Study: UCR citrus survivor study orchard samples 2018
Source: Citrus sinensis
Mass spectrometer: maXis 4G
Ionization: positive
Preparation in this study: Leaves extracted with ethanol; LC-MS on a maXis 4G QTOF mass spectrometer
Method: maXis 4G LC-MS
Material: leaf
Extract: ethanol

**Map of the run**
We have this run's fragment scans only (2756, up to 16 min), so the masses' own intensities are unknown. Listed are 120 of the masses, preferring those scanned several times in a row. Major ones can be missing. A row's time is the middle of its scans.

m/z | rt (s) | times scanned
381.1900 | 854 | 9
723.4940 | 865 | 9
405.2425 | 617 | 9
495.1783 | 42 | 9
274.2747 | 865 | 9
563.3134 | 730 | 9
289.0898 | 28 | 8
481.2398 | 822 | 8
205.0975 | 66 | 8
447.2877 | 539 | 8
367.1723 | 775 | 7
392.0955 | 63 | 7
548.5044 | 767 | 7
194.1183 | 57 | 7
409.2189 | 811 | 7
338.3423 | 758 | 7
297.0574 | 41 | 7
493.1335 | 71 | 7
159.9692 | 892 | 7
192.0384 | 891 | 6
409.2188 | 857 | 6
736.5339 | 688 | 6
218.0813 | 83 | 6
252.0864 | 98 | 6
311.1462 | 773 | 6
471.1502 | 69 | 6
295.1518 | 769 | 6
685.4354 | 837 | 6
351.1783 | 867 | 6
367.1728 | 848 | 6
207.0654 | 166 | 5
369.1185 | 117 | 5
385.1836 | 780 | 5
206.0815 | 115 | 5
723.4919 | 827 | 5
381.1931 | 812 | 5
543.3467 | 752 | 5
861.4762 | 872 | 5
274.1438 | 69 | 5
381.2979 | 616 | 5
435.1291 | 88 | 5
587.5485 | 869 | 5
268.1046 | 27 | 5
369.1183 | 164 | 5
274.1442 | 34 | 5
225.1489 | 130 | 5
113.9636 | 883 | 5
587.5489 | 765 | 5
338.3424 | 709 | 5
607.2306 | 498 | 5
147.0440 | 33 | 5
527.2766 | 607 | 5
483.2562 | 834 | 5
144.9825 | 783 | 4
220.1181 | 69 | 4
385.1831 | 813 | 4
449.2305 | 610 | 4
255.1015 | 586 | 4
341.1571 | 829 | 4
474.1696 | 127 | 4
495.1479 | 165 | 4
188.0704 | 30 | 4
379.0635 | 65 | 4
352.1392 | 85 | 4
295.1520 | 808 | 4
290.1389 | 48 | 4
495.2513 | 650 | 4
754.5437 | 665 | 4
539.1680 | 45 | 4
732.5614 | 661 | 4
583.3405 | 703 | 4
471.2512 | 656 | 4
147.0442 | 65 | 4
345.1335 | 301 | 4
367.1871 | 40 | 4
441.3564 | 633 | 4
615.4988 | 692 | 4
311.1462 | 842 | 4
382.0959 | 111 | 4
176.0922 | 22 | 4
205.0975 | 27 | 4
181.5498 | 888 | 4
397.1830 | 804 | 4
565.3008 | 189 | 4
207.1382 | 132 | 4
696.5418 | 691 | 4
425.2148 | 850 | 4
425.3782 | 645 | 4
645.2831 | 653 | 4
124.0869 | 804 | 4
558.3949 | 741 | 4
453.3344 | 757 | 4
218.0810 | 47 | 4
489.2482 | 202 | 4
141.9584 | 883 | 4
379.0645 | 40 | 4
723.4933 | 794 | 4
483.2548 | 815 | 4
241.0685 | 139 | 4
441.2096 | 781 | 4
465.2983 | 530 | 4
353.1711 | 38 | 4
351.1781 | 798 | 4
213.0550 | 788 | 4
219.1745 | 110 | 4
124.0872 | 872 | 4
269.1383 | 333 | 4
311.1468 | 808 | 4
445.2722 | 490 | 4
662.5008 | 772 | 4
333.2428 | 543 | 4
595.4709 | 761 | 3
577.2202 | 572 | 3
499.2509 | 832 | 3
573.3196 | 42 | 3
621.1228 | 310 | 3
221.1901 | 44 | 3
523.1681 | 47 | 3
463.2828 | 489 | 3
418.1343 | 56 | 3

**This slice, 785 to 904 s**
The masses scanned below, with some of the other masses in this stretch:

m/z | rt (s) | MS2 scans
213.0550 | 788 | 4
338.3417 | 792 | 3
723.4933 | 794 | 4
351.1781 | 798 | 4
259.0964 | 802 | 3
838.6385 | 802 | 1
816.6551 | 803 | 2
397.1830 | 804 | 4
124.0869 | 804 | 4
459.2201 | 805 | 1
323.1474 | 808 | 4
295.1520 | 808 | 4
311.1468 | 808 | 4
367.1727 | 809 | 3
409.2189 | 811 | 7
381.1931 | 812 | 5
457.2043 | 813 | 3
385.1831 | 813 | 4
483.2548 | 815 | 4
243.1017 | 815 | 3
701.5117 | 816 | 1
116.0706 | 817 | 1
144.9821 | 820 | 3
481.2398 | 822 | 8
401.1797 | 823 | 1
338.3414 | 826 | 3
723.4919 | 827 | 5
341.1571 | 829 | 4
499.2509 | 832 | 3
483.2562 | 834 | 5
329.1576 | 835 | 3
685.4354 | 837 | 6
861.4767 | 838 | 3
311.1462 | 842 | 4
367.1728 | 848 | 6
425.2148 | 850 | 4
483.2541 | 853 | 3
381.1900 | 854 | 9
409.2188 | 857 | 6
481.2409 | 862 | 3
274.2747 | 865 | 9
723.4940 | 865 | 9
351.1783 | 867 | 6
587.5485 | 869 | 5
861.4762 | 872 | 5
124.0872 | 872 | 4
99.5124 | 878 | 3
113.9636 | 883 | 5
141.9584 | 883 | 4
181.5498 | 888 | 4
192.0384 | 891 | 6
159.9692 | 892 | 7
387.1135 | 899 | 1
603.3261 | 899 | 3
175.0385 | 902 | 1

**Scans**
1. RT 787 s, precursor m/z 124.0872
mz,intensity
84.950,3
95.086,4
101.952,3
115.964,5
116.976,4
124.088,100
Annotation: Best ion formula, uncertain: C6H10N3+.

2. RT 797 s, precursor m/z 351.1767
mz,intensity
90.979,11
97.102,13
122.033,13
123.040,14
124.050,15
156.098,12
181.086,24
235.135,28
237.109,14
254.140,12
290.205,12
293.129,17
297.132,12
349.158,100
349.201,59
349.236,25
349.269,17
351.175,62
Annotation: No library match. No formula scored well. Fragments with one fitting formula: 124.050 C5H6N3O+, 97.102 C7H13+.

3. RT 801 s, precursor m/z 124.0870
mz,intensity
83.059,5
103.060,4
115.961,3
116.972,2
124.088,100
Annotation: Best ion formula, uncertain: C6H10N3+.

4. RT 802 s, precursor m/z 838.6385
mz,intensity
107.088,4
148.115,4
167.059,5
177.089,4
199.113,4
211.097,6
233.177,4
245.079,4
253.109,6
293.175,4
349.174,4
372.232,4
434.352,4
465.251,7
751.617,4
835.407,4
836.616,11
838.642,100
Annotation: Best ion formula, uncertain: C46H89NNaO10+. This ion alone may not settle the call. Estimated probability 0.74.

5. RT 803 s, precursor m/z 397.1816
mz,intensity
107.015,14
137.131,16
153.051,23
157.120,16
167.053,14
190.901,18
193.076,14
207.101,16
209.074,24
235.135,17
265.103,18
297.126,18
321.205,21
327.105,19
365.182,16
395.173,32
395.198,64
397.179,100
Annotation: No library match. No formula scored well.

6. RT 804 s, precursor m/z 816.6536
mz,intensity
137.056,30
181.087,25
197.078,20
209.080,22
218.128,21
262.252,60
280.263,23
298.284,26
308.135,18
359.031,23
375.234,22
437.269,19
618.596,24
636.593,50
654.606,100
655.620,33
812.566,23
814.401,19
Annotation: Best ion formula, uncertain: C46H90NO10+. This scan alone may not settle the call.

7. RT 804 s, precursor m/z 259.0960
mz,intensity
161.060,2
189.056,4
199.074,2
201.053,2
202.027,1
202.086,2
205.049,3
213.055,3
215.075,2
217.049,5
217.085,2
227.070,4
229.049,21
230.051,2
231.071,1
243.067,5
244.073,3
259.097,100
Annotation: Peaks explained: 229.049 C13H9O4+, 227.070 C14H11O3+, 217.049 C12H9O4+. Likely formula C15H14O4 ([M+H]+, ion C15H15O4+). Estimated probability 0.88.
Candidates for C15H14O4 [M+H]+, with the chance of each: Xanthoxyletin, COc1c2c(cc3oc(=O)ccc13)OC(C)(C)C=C2: 24%; 5-Methoxyseselin, COc1cc2c(c3oc(=O)ccc13)C=CC(C)(C)O2: 7%; not listed: 69%

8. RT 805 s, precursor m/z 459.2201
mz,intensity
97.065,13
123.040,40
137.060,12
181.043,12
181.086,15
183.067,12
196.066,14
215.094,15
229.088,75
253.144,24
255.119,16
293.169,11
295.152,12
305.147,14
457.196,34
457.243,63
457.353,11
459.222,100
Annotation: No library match. No formula scored well. Fragments with one fitting formula: 137.060 C8H9O2+, 97.065 C6H9O+.

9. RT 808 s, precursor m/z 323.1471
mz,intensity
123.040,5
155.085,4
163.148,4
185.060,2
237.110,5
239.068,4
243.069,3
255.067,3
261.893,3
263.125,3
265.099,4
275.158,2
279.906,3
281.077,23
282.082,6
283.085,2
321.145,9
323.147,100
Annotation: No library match. No formula scored well. Losses from the precursor: C2H4O2 to 263.125. Fragments with one fitting formula: 163.148 C12H19+.

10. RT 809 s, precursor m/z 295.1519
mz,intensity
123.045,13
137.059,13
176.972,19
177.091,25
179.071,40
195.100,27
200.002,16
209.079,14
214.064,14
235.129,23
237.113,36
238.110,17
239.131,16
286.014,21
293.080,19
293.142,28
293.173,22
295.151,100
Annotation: Best ion formula, uncertain: C14H24NaO5+. This scan alone may not settle the call.

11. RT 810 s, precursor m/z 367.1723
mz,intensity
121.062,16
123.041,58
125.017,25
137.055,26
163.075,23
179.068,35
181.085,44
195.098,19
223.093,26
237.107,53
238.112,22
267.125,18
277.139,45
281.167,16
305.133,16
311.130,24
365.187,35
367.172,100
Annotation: Best ion formula, uncertain: C17H28NaO7+. This spectrum alone may not be enough to confirm it.

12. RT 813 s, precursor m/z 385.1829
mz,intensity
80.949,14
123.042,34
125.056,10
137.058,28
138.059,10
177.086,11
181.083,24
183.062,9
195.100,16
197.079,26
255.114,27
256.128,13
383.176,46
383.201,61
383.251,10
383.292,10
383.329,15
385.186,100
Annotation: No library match. No formula scored well.

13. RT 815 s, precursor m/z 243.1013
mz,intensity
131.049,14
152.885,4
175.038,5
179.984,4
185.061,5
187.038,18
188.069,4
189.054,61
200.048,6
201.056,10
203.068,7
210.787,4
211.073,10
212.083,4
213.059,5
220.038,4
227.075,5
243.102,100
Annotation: Fragment formulas: 189.054 C11H9O3+, 187.038 C11H7O3+, 131.049 C9H7O+. Likely formula C15H14O3 ([M+H]+, ion C15H15O3+). Estimated probability 0.72. Likely class: Coumarins and derivatives.
Candidates for C15H16O4 [M+H-H2O]+, with the chance of each: Auraptenol, C=C(C)C(O)Cc1c(OC)ccc2ccc(=O)oc12: 14%; Micromarin F, COc1ccc2ccc(=O)oc2c1CC=C(C)CO: 10%; not listed: 76%

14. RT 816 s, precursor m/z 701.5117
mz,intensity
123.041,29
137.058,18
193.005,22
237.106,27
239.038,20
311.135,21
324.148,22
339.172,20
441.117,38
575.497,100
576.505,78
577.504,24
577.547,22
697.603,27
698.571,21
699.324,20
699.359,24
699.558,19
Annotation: [M+H]+ of C39H73O8P; probably 1-palmitoyl-2-linoleoyl-glycero-3-phosphoethanol, CCCCCC=CCC=CCCCCCCCC(=O)OC(COC(=O)CCCCCCCCCCCCCCC)COP(=O)(O)OCC or a near isomer.

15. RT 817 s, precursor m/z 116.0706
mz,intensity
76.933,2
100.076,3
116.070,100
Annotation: Ion formula C5H10NO2+; adduct and structure open. This scan alone may not settle the call.

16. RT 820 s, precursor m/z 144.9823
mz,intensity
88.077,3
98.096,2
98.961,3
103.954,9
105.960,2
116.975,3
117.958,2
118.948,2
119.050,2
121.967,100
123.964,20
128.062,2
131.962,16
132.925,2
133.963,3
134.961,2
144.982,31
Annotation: Likely inorganic or metal-containing ion. Estimated probability 0.80.

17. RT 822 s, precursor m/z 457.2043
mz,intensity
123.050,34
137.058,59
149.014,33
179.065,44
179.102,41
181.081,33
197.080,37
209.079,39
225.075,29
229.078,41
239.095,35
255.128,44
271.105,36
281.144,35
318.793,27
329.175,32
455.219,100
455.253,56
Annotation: Best ion formula, uncertain: C20H34NaO10+. This spectrum alone may not be enough to confirm it. Much of the strong signal is not assigned to this ion.

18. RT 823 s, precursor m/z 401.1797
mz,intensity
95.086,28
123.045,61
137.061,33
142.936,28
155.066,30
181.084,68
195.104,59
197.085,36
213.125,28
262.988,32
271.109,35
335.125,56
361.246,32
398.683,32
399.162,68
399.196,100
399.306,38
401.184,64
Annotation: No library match. No formula scored well. Fragments with one fitting formula: 95.086 C7H11+.

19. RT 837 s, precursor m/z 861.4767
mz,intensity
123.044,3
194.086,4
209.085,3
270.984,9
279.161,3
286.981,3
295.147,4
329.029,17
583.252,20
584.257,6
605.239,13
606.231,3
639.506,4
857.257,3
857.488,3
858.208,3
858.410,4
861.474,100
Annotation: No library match. No formula scored well. Fragments with one fitting formula: 123.044 C7H7O2+.

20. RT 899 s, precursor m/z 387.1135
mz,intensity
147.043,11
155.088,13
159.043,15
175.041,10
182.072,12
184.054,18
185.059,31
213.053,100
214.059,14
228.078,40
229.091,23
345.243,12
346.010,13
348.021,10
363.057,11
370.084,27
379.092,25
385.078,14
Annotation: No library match. No formula scored well.

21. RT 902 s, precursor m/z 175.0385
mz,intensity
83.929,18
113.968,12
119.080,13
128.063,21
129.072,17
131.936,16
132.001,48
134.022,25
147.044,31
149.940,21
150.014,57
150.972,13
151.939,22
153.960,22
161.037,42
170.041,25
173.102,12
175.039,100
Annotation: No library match. No formula scored well. Losses from the precursor: CO to 147.044.

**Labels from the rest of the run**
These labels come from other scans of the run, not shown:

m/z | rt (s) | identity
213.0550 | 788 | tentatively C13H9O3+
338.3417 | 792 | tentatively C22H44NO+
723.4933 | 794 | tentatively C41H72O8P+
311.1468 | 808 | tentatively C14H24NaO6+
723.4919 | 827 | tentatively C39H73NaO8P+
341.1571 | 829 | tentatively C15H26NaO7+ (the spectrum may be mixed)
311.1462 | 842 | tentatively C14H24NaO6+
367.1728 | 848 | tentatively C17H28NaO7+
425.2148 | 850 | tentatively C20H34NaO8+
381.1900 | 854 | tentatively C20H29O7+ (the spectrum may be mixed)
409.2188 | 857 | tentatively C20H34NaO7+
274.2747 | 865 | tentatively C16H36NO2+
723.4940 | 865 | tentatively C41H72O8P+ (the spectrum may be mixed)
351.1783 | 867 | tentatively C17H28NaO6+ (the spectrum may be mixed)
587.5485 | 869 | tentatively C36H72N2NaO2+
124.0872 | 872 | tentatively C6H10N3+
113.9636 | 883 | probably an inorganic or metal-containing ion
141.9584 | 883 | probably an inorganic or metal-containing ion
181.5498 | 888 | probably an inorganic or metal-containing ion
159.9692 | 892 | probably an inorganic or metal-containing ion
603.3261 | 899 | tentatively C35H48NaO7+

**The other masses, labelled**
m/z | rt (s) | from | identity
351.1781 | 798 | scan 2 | unlabelled
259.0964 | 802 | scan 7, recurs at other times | probably C15H14O4 [M+H]+ (perhaps background, or a peak's tail)
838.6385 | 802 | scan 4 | tentatively C46H89NNaO10+
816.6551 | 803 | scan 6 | tentatively C46H90NO10+
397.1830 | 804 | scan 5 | unlabelled
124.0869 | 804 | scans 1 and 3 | tentatively C6H10N3+
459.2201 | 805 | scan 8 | unlabelled
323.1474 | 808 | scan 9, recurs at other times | unlabelled (perhaps background, or a peak's tail)
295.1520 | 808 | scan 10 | tentatively C14H24NaO5+
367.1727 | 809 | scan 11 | tentatively C17H28NaO7+
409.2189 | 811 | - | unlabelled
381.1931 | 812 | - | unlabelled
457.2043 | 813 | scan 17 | tentatively C20H34NaO10+ (the spectrum may be mixed)
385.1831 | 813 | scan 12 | unlabelled
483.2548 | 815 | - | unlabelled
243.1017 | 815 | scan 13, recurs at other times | probably C15H14O3 [M+H]+ (perhaps background, or a peak's tail)
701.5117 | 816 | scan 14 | likely 1-palmitoyl-2-linoleoyl-glycero-3-phosphoethanol or an isomer, C39H73O8P [M+H]+
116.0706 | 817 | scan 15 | probably C5H10NO2+
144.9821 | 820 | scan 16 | probably an inorganic or metal-containing ion
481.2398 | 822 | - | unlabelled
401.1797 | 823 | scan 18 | unlabelled
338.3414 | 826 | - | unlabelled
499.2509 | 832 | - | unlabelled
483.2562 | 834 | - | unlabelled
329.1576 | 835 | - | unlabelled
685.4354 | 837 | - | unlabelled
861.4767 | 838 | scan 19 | unlabelled
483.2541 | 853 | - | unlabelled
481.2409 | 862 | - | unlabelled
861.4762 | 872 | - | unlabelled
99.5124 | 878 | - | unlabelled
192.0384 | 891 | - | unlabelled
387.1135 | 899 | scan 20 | unlabelled
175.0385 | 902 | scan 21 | unlabelled